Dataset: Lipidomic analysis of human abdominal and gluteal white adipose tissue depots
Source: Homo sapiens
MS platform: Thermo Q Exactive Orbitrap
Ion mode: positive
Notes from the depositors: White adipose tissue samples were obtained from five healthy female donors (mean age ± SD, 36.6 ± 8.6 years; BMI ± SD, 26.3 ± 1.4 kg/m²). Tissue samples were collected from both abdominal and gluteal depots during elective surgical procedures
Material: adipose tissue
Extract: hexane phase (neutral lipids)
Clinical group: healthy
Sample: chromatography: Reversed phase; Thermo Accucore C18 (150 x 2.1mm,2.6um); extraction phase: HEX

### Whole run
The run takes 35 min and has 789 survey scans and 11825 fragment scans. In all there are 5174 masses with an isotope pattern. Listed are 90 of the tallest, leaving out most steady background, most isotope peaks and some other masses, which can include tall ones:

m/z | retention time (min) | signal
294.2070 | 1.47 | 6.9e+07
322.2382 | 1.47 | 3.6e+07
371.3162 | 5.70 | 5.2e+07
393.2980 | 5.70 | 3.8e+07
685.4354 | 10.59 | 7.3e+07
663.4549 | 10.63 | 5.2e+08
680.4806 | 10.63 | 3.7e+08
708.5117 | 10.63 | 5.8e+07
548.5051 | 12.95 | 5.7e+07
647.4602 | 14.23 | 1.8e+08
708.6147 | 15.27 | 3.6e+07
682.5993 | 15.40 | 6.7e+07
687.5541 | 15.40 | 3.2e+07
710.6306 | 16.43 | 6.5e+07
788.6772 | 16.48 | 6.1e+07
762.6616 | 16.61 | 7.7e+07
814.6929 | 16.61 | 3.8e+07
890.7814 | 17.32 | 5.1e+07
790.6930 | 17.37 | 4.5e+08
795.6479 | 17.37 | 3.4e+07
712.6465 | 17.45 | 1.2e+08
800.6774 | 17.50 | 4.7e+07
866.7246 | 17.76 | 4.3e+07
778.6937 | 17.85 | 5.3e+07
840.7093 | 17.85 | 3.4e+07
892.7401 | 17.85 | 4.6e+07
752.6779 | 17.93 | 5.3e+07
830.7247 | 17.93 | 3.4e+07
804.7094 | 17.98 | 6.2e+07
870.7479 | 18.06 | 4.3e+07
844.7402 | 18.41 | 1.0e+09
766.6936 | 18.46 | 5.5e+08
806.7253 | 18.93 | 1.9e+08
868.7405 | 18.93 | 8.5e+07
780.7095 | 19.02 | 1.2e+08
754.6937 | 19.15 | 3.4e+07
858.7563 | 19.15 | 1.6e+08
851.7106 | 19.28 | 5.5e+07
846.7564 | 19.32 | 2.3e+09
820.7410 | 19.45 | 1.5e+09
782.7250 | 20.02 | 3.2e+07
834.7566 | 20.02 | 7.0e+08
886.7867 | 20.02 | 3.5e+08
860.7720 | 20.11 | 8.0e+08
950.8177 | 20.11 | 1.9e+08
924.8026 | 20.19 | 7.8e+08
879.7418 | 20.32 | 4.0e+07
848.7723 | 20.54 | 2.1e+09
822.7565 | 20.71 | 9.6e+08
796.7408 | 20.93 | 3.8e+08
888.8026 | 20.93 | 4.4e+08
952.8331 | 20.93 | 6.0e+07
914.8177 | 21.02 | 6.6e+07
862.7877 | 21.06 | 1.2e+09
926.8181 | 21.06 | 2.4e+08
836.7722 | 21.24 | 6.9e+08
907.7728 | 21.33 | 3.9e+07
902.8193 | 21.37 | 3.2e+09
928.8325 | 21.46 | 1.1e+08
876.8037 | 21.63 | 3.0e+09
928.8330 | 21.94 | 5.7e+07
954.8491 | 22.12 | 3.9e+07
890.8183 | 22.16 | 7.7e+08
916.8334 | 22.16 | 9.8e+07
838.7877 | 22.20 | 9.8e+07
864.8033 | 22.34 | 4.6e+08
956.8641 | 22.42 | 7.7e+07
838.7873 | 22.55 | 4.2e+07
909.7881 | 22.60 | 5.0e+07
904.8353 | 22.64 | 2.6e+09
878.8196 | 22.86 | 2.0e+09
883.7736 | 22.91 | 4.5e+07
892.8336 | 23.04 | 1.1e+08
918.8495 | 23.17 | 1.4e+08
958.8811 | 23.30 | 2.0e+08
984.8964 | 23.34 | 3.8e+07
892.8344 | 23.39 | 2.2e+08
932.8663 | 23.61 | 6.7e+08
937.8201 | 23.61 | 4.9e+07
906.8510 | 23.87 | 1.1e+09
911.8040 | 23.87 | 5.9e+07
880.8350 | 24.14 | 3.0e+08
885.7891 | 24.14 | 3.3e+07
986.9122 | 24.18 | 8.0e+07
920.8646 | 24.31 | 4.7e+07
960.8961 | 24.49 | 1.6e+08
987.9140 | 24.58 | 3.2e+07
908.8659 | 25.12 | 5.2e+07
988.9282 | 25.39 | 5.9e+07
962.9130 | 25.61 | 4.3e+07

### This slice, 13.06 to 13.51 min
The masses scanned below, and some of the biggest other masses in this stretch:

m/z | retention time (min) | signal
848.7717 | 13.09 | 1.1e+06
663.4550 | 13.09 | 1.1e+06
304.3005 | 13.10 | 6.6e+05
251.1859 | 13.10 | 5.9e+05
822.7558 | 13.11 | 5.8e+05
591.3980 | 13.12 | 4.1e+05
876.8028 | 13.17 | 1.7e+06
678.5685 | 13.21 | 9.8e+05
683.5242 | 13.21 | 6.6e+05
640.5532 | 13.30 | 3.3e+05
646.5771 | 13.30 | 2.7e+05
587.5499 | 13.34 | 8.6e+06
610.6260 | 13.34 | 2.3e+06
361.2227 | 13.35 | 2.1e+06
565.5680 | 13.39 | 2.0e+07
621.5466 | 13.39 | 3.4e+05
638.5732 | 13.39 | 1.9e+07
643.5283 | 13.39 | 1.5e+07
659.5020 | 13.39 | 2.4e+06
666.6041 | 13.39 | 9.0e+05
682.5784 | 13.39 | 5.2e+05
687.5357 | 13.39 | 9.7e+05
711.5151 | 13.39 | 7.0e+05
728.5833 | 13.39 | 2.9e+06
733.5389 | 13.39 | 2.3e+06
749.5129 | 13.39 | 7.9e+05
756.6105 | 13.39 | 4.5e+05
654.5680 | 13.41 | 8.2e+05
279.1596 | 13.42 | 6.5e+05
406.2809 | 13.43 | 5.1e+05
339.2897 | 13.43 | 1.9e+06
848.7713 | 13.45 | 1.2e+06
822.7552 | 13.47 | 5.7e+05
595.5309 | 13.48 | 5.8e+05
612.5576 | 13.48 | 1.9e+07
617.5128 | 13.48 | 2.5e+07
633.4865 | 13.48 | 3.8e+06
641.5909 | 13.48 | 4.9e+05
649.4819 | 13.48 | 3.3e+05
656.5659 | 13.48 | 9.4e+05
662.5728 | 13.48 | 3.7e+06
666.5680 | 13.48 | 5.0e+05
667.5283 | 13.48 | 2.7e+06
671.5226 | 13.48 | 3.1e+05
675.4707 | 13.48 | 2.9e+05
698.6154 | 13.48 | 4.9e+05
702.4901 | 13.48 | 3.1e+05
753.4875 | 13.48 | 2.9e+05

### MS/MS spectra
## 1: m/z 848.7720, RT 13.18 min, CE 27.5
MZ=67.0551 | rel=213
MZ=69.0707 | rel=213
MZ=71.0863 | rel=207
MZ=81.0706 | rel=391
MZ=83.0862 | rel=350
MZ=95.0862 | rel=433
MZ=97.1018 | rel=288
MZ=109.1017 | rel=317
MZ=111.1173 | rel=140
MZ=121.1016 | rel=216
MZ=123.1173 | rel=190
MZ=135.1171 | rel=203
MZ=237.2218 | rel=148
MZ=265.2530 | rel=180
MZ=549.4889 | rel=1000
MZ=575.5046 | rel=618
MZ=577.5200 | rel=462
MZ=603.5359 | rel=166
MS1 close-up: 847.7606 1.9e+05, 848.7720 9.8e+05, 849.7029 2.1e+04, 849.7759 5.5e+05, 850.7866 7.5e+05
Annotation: triacylglycerol; TG 50:2; C53H98O6; [M+NH4]+.

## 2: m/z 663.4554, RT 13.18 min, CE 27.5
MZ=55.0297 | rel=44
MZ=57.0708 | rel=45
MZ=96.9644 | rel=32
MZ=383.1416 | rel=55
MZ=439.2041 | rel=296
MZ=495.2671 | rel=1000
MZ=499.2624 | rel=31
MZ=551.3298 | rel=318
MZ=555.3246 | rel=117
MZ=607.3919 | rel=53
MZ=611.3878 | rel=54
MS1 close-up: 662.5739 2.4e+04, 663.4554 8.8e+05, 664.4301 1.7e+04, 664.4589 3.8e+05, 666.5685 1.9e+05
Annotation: Putatively Tris(2,4-di-tert-butylphenyl)phosphate (C42H63O4P, [M+H]+): CC(C)(C)c1ccc(OP(=O)(Oc2ccc(C(C)(C)C)cc2C(C)(C)C)Oc2ccc(C(C)(C)C)cc2C(C)(C)C)c(C(C)(C)C)c1. Class: Organic phosphoric acids and derivatives.

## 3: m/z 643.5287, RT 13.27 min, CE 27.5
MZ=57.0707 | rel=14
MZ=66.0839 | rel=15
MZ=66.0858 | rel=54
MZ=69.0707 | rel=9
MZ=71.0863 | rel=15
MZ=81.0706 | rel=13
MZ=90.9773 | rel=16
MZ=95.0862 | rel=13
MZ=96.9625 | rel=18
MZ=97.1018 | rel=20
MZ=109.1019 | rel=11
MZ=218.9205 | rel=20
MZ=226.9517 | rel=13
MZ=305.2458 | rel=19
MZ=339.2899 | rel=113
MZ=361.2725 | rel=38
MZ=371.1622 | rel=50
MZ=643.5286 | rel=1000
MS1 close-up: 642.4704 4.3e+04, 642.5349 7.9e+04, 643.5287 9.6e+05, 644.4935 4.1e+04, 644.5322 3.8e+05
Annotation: Likely formula C39H72O5 ([M+Na]+, ion C39H72NaO5+). Class: Glycerolipids.

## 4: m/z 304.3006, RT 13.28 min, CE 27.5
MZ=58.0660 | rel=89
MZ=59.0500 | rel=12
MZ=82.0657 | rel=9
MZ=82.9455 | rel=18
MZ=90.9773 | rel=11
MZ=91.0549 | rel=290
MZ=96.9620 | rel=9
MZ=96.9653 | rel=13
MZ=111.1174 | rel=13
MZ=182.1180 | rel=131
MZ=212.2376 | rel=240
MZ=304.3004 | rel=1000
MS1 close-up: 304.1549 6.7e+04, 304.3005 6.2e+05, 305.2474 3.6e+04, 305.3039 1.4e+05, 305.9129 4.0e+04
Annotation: Benzododecinium, CCCCCCCCCCCC[N+](C)(C)Cc1ccccc1 or a close isomer (C21H38N, [M]+). Class: Benzene and substituted derivatives.

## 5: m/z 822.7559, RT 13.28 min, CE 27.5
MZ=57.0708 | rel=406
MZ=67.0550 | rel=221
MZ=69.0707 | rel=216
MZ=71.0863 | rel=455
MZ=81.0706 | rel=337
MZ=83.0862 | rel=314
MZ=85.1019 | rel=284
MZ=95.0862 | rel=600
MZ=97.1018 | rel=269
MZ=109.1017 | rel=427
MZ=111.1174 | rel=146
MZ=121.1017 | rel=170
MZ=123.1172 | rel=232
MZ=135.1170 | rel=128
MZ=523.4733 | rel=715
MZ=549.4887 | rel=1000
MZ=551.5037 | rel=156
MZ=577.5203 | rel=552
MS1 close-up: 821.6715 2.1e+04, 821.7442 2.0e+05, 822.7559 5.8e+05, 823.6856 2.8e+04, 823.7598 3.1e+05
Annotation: triacylglycerol; TG 48:1; C51H96O6; [M+NH4]+.

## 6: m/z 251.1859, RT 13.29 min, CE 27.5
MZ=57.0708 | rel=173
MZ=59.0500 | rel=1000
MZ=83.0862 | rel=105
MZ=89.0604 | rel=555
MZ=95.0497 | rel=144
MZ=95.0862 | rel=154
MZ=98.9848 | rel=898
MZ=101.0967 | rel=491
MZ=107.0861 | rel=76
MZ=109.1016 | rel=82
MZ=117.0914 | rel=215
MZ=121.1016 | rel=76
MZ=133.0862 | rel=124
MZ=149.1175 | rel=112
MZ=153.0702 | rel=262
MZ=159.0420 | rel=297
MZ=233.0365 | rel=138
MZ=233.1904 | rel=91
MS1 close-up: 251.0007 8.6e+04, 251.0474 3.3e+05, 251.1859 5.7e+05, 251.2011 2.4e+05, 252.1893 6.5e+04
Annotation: Assigned product ions: 117.0914 C6H13O2+, 101.0967 C6H13O+, 95.0862 C7H11+, 89.0604 C4H9O2+, 59.0500 C3H7O+, 57.0708 C4H9+. Likely formula C12H26O5 ([M+H]+, ion C12H27O5+).

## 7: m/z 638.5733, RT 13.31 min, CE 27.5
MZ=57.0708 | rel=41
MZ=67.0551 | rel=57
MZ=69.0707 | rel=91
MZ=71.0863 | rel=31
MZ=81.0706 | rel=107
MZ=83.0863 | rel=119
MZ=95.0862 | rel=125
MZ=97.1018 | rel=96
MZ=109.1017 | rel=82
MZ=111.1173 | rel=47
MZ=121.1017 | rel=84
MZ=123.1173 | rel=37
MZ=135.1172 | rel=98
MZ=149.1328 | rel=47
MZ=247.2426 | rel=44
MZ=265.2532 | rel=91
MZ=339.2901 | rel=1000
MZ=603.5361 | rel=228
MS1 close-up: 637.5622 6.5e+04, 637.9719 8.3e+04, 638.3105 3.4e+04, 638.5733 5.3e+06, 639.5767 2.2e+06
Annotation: Comes out with scan 3, and together they fit one molecule, C39H72O5, as [M+Na]+ there and [M+NH4]+ here. Peaks explained: 603.5361 C39H71O4+, 339.2901 C21H39O3+, 95.0862 C7H11+, 83.0863 C6H11+. DG 18:1_18:1, C39H72O5, [M+NH4]+; diacylglycerol by its class-specific fragments. Chain lengths come from the fragments; sn-positions and double-bond positions are open.

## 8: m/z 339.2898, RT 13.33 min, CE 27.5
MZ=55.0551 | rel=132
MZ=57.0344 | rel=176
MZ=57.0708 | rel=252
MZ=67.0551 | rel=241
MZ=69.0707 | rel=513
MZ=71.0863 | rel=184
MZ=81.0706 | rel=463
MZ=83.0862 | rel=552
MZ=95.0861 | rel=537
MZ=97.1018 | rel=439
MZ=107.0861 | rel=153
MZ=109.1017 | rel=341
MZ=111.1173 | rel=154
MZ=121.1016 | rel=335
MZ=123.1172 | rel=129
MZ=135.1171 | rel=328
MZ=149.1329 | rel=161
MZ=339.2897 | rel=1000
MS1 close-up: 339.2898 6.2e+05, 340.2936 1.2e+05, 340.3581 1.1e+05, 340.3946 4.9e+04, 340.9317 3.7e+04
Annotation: Elutes with scan 7, whose fragments include this mass, so it may be a piece broken off in the ion source. From this scan alone: Fragment formulas: 109.1017 C8H13+, 97.1018 C7H13+, 95.0861 C7H11+, 83.0862 C6H11+, 81.0706 C6H9+, 69.0707 C5H9+. Ion formula C21H39O3+; adduct and structure open. Class: Glycerolipids. Possibly formed in the source.

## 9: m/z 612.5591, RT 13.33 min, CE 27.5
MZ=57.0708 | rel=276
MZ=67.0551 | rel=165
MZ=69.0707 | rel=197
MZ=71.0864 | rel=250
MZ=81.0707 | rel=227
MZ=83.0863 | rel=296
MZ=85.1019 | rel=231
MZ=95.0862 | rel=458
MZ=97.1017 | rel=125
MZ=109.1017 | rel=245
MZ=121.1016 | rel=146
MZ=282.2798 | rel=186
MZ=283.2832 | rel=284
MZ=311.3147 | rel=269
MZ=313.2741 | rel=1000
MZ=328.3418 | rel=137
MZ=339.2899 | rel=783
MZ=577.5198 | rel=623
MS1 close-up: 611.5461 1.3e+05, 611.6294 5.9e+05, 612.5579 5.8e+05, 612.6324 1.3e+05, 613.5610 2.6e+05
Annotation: diacylglycerol; DG 16:0_18:1; C37H70O5; [M+NH4]+.

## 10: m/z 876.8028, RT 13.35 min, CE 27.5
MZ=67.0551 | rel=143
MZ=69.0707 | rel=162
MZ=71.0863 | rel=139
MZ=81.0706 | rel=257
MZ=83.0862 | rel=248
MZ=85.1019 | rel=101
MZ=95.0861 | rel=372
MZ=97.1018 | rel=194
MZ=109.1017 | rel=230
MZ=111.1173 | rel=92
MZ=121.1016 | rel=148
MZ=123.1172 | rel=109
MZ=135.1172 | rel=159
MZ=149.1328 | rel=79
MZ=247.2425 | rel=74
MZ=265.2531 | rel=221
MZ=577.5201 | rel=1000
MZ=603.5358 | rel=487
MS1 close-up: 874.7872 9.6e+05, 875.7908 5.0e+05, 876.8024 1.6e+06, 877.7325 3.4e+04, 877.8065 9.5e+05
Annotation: [M+NH4]+ of TG 52:2, C55H102O6 (rule-based lipid annotation).

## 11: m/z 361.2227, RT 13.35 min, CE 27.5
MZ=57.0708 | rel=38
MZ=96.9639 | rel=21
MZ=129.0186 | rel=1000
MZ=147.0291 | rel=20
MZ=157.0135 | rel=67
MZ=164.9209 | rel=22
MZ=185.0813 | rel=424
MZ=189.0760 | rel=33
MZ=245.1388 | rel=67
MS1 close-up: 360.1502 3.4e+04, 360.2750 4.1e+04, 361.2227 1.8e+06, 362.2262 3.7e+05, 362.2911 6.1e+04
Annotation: Fragment formulas: 185.0813 C9H13O4+, 157.0135 C6H5O5+, 129.0186 C5H5O4+, 57.0708 C4H9+. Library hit: Tributyl citrate; C18H32O7; [M+H]+; O(CCCC)C(=O)CC(O)(CC(=O)OCCCC)C(=O)OCCCC. Belongs to Organic acids and derivatives > Carboxylic acids and derivatives.

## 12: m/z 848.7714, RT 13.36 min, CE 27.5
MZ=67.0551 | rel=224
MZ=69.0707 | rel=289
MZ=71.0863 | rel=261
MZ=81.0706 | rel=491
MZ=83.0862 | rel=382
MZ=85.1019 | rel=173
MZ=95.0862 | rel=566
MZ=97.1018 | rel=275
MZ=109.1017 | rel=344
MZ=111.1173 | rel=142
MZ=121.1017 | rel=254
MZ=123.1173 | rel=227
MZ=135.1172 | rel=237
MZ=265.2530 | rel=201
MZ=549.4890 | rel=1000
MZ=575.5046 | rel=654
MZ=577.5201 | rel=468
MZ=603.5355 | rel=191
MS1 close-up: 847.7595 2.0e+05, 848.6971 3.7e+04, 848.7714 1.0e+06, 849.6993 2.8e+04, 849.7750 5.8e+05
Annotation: Level 3: TG 50:2 | C53H98O6 | [M+NH4]+.

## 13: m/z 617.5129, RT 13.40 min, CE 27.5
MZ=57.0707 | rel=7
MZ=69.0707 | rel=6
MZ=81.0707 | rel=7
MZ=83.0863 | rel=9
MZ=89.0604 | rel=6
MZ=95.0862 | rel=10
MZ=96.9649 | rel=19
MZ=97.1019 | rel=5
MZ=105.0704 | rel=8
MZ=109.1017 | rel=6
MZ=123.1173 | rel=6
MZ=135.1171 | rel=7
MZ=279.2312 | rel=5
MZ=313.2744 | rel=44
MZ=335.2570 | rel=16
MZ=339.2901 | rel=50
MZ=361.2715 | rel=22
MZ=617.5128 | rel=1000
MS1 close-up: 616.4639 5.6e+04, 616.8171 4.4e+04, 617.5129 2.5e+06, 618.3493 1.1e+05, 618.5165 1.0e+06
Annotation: Elutes with scan 9, and the two masses fit one molecule, C37H70O5, as [M+NH4]+ there and [M+Na]+ here. So this ion is probably C37H70NaO5+.

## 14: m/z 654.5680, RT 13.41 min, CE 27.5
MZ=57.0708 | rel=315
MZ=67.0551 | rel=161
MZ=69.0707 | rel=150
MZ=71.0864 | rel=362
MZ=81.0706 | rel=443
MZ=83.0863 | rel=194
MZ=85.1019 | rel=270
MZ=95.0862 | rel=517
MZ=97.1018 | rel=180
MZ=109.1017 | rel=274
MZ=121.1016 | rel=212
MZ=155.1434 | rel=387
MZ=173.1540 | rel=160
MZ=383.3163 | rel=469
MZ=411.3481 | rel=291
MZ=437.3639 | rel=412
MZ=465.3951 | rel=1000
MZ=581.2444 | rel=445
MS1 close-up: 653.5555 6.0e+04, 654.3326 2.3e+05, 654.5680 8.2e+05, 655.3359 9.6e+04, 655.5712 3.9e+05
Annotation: Lipid: TG 36:1 (C39H72O6, [M+NH4]+).

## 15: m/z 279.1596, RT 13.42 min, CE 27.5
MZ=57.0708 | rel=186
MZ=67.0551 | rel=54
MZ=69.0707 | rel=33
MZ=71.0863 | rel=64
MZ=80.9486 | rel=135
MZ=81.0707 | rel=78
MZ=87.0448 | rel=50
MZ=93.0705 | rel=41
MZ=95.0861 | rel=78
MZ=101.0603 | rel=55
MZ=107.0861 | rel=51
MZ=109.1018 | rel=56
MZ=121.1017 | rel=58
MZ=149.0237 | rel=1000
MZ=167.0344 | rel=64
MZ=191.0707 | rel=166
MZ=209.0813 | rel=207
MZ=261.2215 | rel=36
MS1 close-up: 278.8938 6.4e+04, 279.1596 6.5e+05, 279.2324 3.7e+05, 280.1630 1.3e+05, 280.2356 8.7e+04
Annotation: Assigned product ions: 209.0813 C11H13O4+, 149.0237 C8H5O3+, 57.0708 C4H9+. Likely formula C16H22O4 ([M+H]+, ion C16H23O4+). Class: Benzene and substituted derivatives.
Possible structures for C16H22O4 [M+H]+ (probability): 2-O-pentan-2-yl 1-O-propyl benzene-1,2-dicarboxylate, CCCOC(=O)c1ccccc1C(=O)OC(C)CCC: 6% | Dibutyl phthalate, CCCCOC(=O)c1ccccc1C(=O)OCCCC: 4% | Diisobutyl phthalate, CC(C)COC(=O)c1ccccc1C(=O)OCC(C)C: 3% | something else: 87%

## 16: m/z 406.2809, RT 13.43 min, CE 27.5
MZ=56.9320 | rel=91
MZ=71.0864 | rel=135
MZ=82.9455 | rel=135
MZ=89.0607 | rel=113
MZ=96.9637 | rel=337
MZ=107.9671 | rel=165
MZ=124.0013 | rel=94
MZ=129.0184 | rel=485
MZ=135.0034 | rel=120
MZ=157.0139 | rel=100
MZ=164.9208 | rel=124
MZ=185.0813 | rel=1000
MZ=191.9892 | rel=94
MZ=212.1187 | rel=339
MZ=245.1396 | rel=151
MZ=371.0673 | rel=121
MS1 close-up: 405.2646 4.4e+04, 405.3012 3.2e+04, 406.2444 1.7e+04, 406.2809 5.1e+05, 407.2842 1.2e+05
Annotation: Likely formula C20H36O7 ([M+NH4]+, ion C20H40NO7+). Class: Carboxylic acids and derivatives.
Possible structures for C20H36O7 [M+NH4]+ (probability): CCCCCCOC(=O)C(O)(CC(=O)OCCCC)CC(=O)OCCCC: 20% | CCCCCCOC(=O)CC(O)(CC(=O)OCCCC)C(=O)OCCCC (in silico): 12% | something else: 68%

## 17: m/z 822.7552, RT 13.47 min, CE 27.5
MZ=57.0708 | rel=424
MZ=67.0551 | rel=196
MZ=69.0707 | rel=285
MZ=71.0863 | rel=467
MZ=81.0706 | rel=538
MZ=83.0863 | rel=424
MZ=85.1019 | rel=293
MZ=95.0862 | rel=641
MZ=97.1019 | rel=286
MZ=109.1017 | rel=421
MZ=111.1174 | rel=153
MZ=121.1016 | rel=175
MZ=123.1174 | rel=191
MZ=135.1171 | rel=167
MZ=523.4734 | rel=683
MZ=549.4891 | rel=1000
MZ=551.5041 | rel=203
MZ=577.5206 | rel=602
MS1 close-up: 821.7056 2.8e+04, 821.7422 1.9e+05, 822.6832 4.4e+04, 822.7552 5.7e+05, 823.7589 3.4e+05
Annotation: Fragments: 577.5206 C37H69O4+, 549.4891 C35H65O4+, 523.4734 C33H63O4+, 95.0862 C7H11+, 81.0706 C6H9+, 71.0863 C5H11+. Level 3: TG 48:1 | C51H96O6 | [M+NH4]+.

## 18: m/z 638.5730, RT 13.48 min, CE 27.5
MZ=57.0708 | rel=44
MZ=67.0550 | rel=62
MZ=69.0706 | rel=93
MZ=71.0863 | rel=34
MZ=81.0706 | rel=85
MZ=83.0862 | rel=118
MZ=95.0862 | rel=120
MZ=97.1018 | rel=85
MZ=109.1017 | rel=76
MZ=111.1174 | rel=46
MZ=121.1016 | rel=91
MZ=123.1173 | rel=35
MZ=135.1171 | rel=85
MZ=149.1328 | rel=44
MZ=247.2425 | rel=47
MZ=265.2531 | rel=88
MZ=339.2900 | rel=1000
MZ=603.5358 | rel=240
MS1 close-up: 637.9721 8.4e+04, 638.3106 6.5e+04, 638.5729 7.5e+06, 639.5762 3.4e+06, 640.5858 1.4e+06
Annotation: This mass peaks at the same time as that of scan 3, and together they fit one molecule, C39H72O5, as [M+Na]+ there and [M+NH4]+ here. The fragments point to diacylglycerol: DG 18:1_18:1, C39H72O5, [M+NH4]+.

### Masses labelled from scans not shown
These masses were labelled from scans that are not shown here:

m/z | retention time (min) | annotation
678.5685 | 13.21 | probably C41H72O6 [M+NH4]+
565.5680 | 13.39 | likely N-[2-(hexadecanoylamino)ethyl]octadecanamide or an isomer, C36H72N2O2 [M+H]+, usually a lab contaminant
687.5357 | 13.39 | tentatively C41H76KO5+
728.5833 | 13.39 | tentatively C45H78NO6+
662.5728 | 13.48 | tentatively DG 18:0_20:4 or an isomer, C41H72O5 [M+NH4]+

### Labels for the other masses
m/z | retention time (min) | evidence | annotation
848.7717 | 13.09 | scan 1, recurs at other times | TG 50:2, C53H98O6 [M+NH4]+ (perhaps background, or a peak's tail)
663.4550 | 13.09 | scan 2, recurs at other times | putatively Tris(2,4-di-tert-butylphenyl)phosphate, C42H63O4P [M+H]+, usually a lab contaminant (perhaps background, or a peak's tail)
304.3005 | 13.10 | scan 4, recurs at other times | Benzododecinium or an isomer, C21H38N [M]+, usually a lab contaminant (perhaps background, or a peak's tail)
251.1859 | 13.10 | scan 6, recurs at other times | probably C12H26O5 [M+H]+ (perhaps background, or a peak's tail)
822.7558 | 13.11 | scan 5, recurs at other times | TG 48:1, C51H96O6 [M+NH4]+ (perhaps background, or a peak's tail)
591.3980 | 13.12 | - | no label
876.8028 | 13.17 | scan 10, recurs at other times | TG 52:2, C55H102O6 [M+NH4]+ (perhaps background, or a peak's tail)
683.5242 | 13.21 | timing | probably [M+Na]+ of the molecule that gives 678.5685 (C41H72O6)
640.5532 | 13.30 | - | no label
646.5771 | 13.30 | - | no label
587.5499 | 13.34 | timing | probably [M+Na]+ of the molecule that gives 565.5680 (likely N-[2-(hexadecanoylamino)ethyl]octadecanamide or an isomer), usually a lab contaminant
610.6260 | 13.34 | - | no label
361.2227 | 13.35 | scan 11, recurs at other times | putatively Tributyl citrate, C18H32O7 [M+H]+, usually a lab contaminant (perhaps background, or a peak's tail)
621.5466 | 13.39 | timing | probably [M+H]+ of the molecule that gives 638.5732 (DG 18:1_18:1)
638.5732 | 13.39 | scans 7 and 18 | DG 18:1_18:1, C39H72O5 [M+NH4]+
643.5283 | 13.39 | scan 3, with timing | probably [M+Na]+ of the molecule that gives 638.5732 (DG 18:1_18:1)
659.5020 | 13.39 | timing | probably [M+K]+ of the molecule that gives 638.5732 (DG 18:1_18:1)
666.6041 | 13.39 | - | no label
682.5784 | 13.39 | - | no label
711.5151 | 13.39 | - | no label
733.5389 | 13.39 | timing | probably [M+Na]+ of the molecule that gives 728.5833 (tentatively C45H74O6)
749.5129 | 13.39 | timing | probably [M+K]+ of the molecule that gives 728.5833 (tentatively C45H74O6)
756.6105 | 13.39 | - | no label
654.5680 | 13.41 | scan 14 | TG 36:1, C39H72O6 [M+NH4]+
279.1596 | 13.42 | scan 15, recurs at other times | probably C16H22O4 [M+H]+ (perhaps background, or a peak's tail)
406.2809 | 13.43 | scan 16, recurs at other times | probably C20H36O7 [M+NH4]+ (perhaps background, or a peak's tail)
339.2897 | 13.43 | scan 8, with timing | C21H39O3+, probably an in-source fragment of the molecule that gives 612.5576 (DG 16:0_18:1)
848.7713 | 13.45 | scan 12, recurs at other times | TG 50:2, C53H98O6 [M+NH4]+ (perhaps background, or a peak's tail)
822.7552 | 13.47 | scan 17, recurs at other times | TG 48:1, C51H96O6 [M+NH4]+ (perhaps background, or a peak's tail)
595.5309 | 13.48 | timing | probably [M+H]+ of the molecule that gives 612.5576 (DG 16:0_18:1)
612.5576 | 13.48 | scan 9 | DG 16:0_18:1, C37H70O5 [M+NH4]+
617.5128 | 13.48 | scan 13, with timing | probably [M+Na]+ of the molecule that gives 612.5576 (DG 16:0_18:1)
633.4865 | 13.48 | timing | probably [M+K]+ of the molecule that gives 612.5576 (DG 16:0_18:1)
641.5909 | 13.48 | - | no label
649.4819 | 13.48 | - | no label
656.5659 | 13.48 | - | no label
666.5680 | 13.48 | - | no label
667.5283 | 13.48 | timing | probably [M+Na]+ of the molecule that gives 662.5728 (tentatively DG 18:0_20:4 or an isomer)
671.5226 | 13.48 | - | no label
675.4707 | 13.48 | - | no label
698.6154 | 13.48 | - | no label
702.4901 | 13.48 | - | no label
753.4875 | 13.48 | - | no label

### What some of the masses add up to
- At 13.21 min, 2 masses probably come from one molecule, C41H72O6: 678.5685 [M+NH4]+ and 683.5242 [M+Na]+.
- At 13.39 min, 4 masses probably come from one molecule, DG 18:1_18:1 (C39H72O5): 638.5732 [M+NH4]+, 621.5466 [M+H]+, 643.5283 [M+Na]+ and 659.5020 [M+K]+.
- At 13.39 min, 2 masses probably come from one molecule, likely N-[2-(hexadecanoylamino)ethyl]octadecanamide or an isomer (C36H72N2O2), usually a lab contaminant: 565.5680 [M+H]+ and 587.5499 [M+Na]+.
- At 13.39 min, 3 masses probably come from one molecule, C45H74O6: 728.5833 [M+NH4]+, 733.5389 [M+Na]+ and 749.5129 [M+K]+.
- At 13.48 min, 5 masses probably come from one molecule, DG 16:0_18:1 (C37H70O5): 612.5576 [M+NH4]+, 595.5309 [M+H]+, 617.5128 [M+Na]+, 633.4865 [M+K]+ and 339.2897 fragment.
- At 13.48 min, 2 masses probably come from one molecule, tentatively DG 18:0_20:4 or an isomer (C41H72O5): 662.5728 [M+NH4]+ and 667.5283 [M+Na]+.